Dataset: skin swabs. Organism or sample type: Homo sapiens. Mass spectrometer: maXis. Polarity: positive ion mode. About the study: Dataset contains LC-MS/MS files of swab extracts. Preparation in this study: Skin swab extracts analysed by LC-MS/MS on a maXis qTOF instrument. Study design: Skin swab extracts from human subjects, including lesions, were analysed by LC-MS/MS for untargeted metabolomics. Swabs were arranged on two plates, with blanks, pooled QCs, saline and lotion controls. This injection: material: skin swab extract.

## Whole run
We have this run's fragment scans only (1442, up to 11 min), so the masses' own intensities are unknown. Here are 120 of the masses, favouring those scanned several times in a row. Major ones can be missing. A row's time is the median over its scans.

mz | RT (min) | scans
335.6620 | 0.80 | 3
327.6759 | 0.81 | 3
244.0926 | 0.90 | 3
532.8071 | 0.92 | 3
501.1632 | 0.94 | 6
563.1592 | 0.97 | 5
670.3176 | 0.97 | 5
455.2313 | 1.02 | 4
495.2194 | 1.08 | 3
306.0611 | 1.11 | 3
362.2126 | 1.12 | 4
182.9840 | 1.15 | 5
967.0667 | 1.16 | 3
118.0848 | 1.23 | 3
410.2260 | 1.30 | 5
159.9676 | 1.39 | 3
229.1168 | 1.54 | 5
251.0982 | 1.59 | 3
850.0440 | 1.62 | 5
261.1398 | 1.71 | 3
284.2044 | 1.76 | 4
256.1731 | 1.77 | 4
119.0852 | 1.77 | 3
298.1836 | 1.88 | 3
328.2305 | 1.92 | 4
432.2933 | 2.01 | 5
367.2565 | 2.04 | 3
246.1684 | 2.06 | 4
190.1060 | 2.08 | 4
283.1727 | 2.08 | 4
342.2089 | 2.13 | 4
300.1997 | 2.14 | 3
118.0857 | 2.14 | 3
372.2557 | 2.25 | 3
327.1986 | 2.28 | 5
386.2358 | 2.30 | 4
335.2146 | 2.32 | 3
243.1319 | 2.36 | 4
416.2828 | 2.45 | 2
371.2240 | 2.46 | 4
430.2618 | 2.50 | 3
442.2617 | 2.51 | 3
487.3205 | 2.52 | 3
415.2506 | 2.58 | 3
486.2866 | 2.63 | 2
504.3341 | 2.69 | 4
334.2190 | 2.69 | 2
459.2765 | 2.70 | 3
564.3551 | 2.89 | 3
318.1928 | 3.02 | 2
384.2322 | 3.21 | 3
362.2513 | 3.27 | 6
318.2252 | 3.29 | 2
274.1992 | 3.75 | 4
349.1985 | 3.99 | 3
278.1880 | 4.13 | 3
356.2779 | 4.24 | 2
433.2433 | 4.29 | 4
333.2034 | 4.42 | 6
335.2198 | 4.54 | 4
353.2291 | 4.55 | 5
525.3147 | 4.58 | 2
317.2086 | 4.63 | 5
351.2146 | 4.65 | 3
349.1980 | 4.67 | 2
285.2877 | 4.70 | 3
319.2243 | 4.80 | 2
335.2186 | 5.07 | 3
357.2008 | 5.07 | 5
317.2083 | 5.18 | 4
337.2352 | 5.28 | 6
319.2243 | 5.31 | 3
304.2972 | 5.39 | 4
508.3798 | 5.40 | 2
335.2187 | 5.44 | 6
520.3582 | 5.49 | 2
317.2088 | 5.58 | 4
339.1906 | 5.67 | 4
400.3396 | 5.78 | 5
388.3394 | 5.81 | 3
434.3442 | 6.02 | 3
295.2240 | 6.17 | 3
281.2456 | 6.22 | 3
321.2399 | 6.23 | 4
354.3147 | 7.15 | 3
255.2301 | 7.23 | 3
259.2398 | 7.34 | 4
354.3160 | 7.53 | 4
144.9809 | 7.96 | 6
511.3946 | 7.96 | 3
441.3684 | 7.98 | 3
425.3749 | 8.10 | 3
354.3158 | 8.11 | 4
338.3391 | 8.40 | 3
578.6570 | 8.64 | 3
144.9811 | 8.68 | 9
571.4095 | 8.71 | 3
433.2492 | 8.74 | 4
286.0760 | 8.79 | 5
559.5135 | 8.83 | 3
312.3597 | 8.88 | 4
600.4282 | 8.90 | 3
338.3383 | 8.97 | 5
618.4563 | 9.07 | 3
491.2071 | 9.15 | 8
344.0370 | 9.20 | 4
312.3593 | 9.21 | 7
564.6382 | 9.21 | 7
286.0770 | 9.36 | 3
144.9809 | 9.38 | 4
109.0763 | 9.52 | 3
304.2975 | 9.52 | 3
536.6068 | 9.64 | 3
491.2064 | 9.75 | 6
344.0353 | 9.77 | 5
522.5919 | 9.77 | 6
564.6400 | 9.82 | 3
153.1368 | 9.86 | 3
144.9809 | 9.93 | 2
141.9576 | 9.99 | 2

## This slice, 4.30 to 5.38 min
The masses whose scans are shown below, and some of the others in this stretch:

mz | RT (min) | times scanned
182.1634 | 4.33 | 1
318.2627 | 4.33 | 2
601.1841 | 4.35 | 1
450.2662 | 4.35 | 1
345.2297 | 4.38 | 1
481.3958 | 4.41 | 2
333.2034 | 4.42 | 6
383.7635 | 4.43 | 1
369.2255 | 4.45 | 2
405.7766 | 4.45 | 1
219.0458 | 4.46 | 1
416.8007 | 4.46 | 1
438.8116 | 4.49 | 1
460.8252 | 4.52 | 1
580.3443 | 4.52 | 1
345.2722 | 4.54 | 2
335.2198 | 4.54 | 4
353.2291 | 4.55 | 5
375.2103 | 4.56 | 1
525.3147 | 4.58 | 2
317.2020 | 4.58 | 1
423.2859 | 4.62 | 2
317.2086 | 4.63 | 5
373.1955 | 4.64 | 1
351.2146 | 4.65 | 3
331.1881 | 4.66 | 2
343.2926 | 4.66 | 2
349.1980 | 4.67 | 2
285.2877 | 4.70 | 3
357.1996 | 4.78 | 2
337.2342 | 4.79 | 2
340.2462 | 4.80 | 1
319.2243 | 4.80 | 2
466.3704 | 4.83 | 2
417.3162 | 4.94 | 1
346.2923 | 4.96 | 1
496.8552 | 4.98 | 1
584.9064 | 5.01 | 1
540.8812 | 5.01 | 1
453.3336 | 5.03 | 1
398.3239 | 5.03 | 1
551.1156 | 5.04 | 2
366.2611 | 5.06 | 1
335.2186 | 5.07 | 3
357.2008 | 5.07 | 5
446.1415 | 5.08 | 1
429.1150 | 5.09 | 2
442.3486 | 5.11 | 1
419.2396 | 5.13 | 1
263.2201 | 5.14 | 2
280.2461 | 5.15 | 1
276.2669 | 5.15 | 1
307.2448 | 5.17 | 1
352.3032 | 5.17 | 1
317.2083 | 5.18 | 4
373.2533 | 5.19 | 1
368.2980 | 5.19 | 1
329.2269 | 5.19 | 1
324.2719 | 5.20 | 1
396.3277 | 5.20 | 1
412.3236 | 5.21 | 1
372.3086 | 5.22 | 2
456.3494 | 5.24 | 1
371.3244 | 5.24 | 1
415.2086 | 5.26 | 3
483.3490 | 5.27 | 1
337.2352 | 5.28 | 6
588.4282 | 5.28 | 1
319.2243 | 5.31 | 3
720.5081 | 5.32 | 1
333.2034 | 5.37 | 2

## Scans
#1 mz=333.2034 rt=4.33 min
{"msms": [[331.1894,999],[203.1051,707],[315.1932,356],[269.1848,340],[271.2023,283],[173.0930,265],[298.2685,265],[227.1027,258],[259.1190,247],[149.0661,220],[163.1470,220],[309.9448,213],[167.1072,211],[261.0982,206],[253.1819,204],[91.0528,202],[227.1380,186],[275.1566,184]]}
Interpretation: Ion formula probably C20H29O4+.

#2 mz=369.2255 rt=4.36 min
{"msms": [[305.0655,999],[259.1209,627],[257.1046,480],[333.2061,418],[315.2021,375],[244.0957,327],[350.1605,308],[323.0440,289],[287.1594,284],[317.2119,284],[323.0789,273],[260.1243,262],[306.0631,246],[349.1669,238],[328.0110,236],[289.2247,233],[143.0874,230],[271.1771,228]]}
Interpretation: Ion formula probably C20H33O6+. This ion alone may not settle the call. Some main peaks are unassigned, so the spectrum may be mixed.

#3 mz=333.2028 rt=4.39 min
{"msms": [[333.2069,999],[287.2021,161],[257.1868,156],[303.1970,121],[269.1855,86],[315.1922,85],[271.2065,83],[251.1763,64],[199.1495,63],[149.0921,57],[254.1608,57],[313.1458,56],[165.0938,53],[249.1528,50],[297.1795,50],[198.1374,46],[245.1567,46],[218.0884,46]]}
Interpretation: Ion formula probably C20H29O4+. A better scan would help confirm this.

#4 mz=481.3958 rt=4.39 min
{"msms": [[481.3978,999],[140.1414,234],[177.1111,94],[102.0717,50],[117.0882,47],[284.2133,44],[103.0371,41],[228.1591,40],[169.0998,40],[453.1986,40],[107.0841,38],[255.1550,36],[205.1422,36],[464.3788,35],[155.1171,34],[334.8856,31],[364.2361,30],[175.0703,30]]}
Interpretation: By mass alone: 140.1414 C9H18N+, 103.0371 C4H7O3+.

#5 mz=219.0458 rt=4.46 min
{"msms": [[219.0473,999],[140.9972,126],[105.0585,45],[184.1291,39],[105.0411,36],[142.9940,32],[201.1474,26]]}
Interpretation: Ion formula probably C12H11O2S+. A better scan would help confirm this.

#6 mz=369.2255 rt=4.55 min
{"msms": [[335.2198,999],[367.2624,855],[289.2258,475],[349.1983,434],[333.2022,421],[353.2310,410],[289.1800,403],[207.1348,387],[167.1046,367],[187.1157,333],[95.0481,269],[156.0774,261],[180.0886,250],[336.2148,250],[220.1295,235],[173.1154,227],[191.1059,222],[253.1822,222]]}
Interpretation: Neutral losses: 2 H2O to 333.2022.

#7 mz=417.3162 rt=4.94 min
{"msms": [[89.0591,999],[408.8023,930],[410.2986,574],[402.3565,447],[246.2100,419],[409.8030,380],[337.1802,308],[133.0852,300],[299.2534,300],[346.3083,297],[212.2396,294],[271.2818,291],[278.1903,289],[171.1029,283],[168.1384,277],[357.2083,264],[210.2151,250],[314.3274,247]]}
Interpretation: By mass alone: 89.0591 C4H9O2+. Often a marker: 89.0591 (polyethylene glycol unit); isomers are possible.

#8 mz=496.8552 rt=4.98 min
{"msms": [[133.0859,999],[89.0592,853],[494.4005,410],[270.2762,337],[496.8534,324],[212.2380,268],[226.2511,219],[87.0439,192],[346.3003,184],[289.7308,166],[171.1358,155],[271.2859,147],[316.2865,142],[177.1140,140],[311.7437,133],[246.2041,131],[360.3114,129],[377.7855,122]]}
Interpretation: By mass alone: 89.0592 C4H9O2+, 87.0439 C4H7O2+. Often a marker: 89.0592 (polyethylene glycol unit); isomers are possible.

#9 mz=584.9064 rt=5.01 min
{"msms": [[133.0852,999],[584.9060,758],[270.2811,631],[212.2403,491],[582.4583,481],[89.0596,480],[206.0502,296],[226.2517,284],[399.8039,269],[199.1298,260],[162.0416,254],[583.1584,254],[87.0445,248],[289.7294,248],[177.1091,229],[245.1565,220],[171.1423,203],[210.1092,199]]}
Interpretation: By mass alone: 89.0596 C4H9O2+, 87.0445 C4H7O2+. Often a marker: 89.0596 (polyethylene glycol unit); isomers are possible.

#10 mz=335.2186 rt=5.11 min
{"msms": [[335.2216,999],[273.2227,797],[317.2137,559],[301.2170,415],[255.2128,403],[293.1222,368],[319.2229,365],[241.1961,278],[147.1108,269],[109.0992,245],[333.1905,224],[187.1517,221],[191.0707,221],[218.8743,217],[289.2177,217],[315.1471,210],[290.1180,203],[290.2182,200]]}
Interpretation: Ion formula C20H31O4+; adduct and structure open. A better scan would help confirm this.

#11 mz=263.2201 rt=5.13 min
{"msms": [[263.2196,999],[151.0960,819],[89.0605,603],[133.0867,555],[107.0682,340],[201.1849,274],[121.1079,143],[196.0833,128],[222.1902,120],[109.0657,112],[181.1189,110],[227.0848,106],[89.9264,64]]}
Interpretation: C14H31O4+; most likely C14H30O4 as [M+H]+. No structure assigned. Likely class: Organooxygen compounds.
Annotated peaks:
m/z 263.2196 C14H31O4+ precursor
m/z 201.1849 C12H25O2+ loss of C2H6O2
m/z 151.0960 C6H15O4+
m/z 109.0657 C7H9O+
m/z 107.0682 C4H11O3+
Structure candidates for C14H30O4 [M+H]+, most likely first:
2-[2-(2-octoxyethoxy)ethoxy]ethanol, CCCCCCCCOCCOCCOCCO (0.50)
2-[2-[2-(2-ethylhexoxy)ethoxy]ethoxy]ethanol, CCCCC(CC)COCCOCCOCCO (0.04)
other (0.46)

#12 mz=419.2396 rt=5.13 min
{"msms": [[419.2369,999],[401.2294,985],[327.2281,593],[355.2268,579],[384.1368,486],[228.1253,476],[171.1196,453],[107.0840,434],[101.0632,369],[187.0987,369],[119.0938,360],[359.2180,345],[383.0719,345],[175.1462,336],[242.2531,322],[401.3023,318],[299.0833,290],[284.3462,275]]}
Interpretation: Ion formula probably C24H35O6+. A better scan would help confirm this.

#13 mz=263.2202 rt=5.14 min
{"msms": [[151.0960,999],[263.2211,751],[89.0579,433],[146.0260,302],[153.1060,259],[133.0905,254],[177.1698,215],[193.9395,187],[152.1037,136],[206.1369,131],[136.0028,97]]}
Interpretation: Ion formula C14H31O4+; adduct and structure open. A better scan would help confirm this.

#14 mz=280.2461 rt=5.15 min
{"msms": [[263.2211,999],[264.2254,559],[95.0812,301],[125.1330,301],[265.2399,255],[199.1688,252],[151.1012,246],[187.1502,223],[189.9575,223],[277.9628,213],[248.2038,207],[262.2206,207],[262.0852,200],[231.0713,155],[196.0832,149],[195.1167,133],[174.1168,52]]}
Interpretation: Elutes with scan 11, and together they fit one molecule, C14H30O4, as [M+H]+ there and [M+NH4]+ here. Going by this scan only: Neutral losses: NH3 to 263.2211.

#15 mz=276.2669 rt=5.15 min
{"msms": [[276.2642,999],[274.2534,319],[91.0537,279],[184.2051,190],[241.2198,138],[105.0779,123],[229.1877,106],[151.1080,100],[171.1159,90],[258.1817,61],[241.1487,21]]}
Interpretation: Tentative formulas, best first: C19H34N+, score 0.40.

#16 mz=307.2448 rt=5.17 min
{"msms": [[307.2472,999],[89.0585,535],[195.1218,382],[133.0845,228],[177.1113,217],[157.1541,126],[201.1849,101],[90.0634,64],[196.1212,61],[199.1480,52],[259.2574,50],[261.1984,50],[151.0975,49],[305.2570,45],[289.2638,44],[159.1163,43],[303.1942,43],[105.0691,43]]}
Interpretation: Ion formula probably C16H35O5+. A better scan would help confirm this.
Annotated peaks:
m/z 307.2472 C16H35O5+ precursor
m/z 201.1849 C12H25O2+
m/z 195.1218 C8H19O5+
m/z 177.1113 C8H17O4+
m/z 159.1163 C12H15+
m/z 151.0975 C6H15O4+
m/z 133.0845 C6H13O3+
m/z 105.0691 C8H9+
m/z 89.0585 C4H9O2+
Structure candidates for C16H34O5 [M+H]+, most likely first:
CCCCCCCCOCCOCCOCCOCCO (0.30)
other (0.70)

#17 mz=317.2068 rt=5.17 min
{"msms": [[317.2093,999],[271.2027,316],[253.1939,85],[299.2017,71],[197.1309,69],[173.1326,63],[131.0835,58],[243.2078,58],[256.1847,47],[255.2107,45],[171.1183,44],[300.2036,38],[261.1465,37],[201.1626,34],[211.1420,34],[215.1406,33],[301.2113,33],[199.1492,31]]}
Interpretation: Ion formula probably C20H29O3+. A better scan would help confirm this.
Annotated peaks:
m/z 317.2093 C20H29O3+ precursor
m/z 299.2017 C20H27O2+ loss of H2O
m/z 271.2027 C19H27O+ loss of CH2O2
m/z 261.1465 C16H21O3+ loss of C4H8
m/z 255.2107 C19H27+ loss of CH2O3
m/z 253.1939 C19H25+ loss of CH2O2 + H2O
m/z 243.2078 C18H27+ loss of C2H2O3
m/z 215.1406 C15H19O+
m/z 201.1626 C15H21+
m/z 199.1492 C15H19+
m/z 197.1309 C15H17+
m/z 173.1326 C13H17+
m/z 171.1183 C13H15+
m/z 131.0835 C10H11+
Structure candidates for C20H28O3 [M+H]+, most likely first:
7-oxo-13-epi-pimara-8,15-dien-18-oic acid, C=CC1(C)CCC2=C(C1)C(=O)CC1C(C)(C(=O)O)CCCC21C (0.10)
other (0.90)

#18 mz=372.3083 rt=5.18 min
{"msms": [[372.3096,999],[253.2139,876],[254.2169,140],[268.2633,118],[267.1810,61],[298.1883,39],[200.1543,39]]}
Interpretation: Tentative formulas, best first: C21H42NO4+, score 0.21.

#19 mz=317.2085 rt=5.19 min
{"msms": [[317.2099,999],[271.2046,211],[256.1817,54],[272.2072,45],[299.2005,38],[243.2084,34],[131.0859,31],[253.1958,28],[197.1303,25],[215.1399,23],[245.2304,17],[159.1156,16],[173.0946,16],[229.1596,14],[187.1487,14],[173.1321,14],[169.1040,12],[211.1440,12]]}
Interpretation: C20H29O3+; most likely C20H28O3 as [M+H]+. No structure assigned.
Annotated peaks:
m/z 317.2099 C20H29O3+ precursor
m/z 299.2005 C20H27O2+ loss of H2O
m/z 271.2046 C19H27O+ loss of CH2O2
m/z 253.1958 C19H25+ loss of CH2O2 + H2O
m/z 243.2084 C18H27+ loss of C2H2O3
m/z 229.1596 C16H21O+ loss of C4H8O2
m/z 197.1303 C15H17+
m/z 187.1487 C14H19+
m/z 173.1321 C13H17+
m/z 173.0946 C12H13O+
m/z 159.1156 C12H15+
m/z 131.0859 C10H11+
Structure candidates for C20H28O3 [M+H]+, most likely first:
7-oxo-13-epi-pimara-8,15-dien-18-oic acid, C=CC1(C)CCC2=C(C1)C(=O)CC1C(C)(C(=O)O)CCCC21C (0.20)
Gibberellin A12 aldehyde, C=C1CC23CC1CCC2C1(C)CCCC(C)(C(=O)O)C1C3C=O (0.15)
C=CC1(C)CCC2=C(CCC3C(C)(C(=O)O)CCCC23C)C1=O (0.08)
other (0.57)

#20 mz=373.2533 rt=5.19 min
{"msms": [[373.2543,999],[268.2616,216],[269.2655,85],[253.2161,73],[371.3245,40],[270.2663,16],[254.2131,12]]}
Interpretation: Ion formula C18H38NaO6+; adduct and structure open. This ion alone may not settle the call.

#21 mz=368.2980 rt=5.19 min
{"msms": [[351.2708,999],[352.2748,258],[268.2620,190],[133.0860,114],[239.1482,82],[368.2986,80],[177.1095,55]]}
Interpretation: C18H42NO6+; most likely C18H38O6 as [M+NH4]+. No structure assigned. Likely class: Organooxygen compounds.
Annotated peaks:
m/z 368.2986 C18H42NO6+ precursor
m/z 351.2708 C18H39O6+ loss of NH3
m/z 268.2620 C17H34NO+
m/z 239.1482 C10H23O6+
m/z 133.0860 C6H13O3+
Structure candidates for C18H38O6 [M+NH4]+, most likely first:
3,6,9,12,15-Pentaoxatricosan-1-ol, CCCCCCCCOCCOCCOCCOCCOCCO (0.27)
CCC(C)CCCCOCCOCCOCCOCCOCCO (0.08)
CC(C)CCCCCOCCOCCOCCOCCOCCO (0.05)
CCCCC(C)CCOCCOCCOCCOCCOCCO (0.04)
other (0.56)

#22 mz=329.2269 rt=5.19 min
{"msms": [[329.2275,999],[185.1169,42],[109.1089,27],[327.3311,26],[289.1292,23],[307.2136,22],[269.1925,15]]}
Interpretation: Ion formula probably C16H34NaO5+. This ion alone may not settle the call.

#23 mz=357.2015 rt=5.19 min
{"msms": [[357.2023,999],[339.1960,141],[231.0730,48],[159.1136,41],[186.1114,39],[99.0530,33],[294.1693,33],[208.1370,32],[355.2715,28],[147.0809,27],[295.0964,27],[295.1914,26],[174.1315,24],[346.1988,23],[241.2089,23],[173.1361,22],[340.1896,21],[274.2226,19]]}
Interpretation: Ion formula probably C20H30NaO4+. A better scan would help confirm this.

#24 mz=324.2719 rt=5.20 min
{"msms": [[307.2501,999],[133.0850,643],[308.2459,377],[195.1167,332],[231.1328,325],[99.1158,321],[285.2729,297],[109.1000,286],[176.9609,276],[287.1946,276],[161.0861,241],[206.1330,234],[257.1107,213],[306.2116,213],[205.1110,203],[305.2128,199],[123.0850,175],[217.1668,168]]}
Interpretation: Ion formula probably C16H38NO5+.

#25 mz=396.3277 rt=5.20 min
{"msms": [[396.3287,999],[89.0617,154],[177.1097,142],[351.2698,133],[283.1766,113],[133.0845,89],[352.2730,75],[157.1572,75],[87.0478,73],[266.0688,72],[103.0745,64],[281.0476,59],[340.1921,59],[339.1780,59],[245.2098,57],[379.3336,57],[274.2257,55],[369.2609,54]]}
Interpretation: Neutral losses: C2H7N to 351.2698.

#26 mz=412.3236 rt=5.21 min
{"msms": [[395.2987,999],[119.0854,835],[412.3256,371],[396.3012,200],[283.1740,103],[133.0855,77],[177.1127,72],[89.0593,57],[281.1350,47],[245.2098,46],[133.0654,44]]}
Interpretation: C20H46NO7+; most likely C20H42O7 as [M+NH4]+. No structure assigned. Likely class: Organooxygen compounds.
Annotated peaks:
m/z 412.3256 C20H46NO7+ precursor
m/z 395.2987 C20H43O7+ loss of NH3
m/z 283.1740 C12H27O7+
m/z 177.1127 C8H17O4+
m/z 133.0855 C6H13O3+
m/z 133.0654 C9H9O+
m/z 119.0854 C9H11+
m/z 89.0593 C4H9O2+
Structure candidates for C20H42O7 [M+NH4]+, most likely first:
CCCCCCCCOCCOCCOCCOCCOCCOCCO (0.47)
other (0.53)

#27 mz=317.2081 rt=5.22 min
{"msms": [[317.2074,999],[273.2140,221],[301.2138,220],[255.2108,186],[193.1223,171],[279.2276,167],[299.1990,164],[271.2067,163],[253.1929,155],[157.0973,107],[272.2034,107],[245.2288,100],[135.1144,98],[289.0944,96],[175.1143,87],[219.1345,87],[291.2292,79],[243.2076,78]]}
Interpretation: Ion formula C20H29O3+; adduct and structure open. A better scan would help confirm this.

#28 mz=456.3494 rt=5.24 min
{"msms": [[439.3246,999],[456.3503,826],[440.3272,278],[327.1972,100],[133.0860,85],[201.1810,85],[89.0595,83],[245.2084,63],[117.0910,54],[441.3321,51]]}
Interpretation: C22H50NO8+; most likely C22H46O8 as [M+NH4]+. No structure assigned. Likely class: Organooxygen compounds.
Annotated peaks:
m/z 456.3503 C22H50NO8+ precursor
m/z 439.3246 C22H47O8+ loss of NH3
m/z 327.1972 C14H31O8+
m/z 245.2084 C14H29O3+
m/z 133.0860 C6H13O3+
m/z 117.0910 C6H13O2+
m/z 89.0595 C4H9O2+
Structure candidates for C22H46O8 [M+NH4]+, most likely first:
CCCCCCCCOCCOCCOCCOCCOCCOCCOCCO (0.27)
CCCCC(CC)COCCOCCOCCOCCOCCOCCOCCO (0.03)
other (0.70)

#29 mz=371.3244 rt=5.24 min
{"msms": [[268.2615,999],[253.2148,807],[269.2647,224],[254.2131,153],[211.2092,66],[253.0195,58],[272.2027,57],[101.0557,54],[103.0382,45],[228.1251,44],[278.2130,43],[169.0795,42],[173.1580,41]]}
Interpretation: Ion formula probably C21H43N2O3+. A better scan would help confirm this.
Annotated peaks:
m/z 268.2615 C17H34NO+
m/z 254.2131 C15H28NO2+
m/z 253.2148 C16H29O2+
m/z 103.0382 C4H7O3+

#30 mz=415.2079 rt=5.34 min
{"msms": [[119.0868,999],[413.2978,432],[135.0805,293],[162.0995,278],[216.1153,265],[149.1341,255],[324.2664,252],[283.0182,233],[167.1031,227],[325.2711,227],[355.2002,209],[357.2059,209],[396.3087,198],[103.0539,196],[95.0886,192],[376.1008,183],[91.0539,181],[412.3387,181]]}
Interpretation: Ion formula probably C24H31O6+. A better scan would help confirm this. Some main peaks are unassigned, so the spectrum may be mixed.

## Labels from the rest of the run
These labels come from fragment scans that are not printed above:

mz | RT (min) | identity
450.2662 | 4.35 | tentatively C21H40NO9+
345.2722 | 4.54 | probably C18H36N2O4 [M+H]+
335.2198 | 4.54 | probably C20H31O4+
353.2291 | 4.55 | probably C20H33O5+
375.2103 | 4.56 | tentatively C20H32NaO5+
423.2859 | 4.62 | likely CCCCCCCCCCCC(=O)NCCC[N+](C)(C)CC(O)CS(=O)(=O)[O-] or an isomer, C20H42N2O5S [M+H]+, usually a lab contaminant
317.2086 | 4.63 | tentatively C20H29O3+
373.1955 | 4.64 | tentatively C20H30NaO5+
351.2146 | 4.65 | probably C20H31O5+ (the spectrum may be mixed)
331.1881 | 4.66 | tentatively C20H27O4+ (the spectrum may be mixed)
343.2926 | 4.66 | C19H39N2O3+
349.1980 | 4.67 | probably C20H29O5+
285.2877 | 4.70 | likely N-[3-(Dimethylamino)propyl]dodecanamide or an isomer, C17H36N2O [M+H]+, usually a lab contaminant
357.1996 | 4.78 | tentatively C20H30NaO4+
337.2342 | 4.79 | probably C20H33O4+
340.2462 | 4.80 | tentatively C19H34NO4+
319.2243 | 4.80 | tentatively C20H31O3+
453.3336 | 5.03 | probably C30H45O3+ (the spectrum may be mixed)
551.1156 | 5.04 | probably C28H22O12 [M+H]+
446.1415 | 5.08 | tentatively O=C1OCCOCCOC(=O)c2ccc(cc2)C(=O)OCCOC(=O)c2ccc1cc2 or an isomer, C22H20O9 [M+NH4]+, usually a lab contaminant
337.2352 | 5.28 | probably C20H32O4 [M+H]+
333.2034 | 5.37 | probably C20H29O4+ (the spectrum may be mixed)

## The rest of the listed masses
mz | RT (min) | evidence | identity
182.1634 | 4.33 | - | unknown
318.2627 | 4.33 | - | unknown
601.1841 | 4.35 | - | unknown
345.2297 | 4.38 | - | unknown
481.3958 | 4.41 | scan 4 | unknown
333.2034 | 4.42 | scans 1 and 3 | tentatively C20H29O4+
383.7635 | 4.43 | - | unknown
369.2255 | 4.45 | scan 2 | tentatively C20H33O6+ (the spectrum may be mixed)
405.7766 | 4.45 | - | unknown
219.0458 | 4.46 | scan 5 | tentatively C12H11O2S+
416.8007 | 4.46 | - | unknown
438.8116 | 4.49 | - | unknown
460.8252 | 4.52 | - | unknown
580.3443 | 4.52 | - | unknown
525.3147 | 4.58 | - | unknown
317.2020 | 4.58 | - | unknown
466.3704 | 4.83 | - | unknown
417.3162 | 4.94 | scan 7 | unknown
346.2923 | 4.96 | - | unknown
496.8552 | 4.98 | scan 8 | unknown
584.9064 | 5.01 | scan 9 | unknown
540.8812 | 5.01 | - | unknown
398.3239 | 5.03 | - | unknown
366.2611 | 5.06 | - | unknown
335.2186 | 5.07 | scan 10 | probably C20H31O4+
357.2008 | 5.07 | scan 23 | tentatively C20H30NaO4+
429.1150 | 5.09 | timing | probably [M+H]+ of the molecule that gives 446.1415 (C22H20O9), usually a lab contaminant
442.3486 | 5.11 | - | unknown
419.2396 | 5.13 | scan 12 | tentatively C24H35O6+
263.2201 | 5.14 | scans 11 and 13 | probably C14H30O4 [M+H]+
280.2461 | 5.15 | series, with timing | probably [M+NH4]+ of the molecule that gives 263.2201 (C14H30O4)
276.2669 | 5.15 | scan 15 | unknown
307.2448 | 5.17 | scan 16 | tentatively C16H35O5+
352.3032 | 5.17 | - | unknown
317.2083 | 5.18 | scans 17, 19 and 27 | probably C20H28O3 [M+H]+
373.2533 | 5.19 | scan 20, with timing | probably [M+Na]+ of the molecule that gives 368.2980 (C18H38O6), in a PEG-type series, so probably a contaminant
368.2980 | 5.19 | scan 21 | probably C18H38O6 [M+NH4]+, in a PEG-type series, so probably a contaminant
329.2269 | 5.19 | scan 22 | tentatively C16H34NaO5+
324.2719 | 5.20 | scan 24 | tentatively C16H38NO5+, in a PEG-type series, so probably a contaminant
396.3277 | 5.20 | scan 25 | unknown
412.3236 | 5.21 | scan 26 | probably C20H42O7 [M+NH4]+, in a PEG-type series, so probably a contaminant
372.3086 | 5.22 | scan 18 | unknown
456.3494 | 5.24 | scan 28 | probably C22H46O8 [M+NH4]+, in a PEG-type series, so probably a contaminant
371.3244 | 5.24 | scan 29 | tentatively C21H43N2O3+
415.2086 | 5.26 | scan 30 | tentatively C24H31O6+ (the spectrum may be mixed)
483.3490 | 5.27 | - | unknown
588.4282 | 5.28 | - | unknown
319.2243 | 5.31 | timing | probably [M+H-H2O]+ of the molecule that gives 337.2352 (C20H32O4)
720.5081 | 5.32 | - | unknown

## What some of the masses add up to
- At 5.08 min, 2 masses probably come from one molecule, tentatively O=C1OCCOCCOC(=O)c2ccc(cc2)C(=O)OCCOC(=O)c2ccc1cc2 or an isomer (C22H20O9), usually a lab contaminant: 446.1415 [M+NH4]+ and 429.1150 [M+H]+.
- At 5.14 min, 2 masses probably come from one molecule, C14H30O4: 263.2201 [M+H]+ and 280.2461 [M+NH4]+.
- At 5.19 min, 2 masses probably come from one molecule, C18H38O6, in a PEG-type series, so probably a contaminant: 368.2980 [M+NH4]+ and 373.2533 [M+Na]+.
- At 5.28 min, 2 masses probably come from one molecule, C20H32O4: 337.2352 [M+H]+ and 319.2243 [M+H-H2O]+.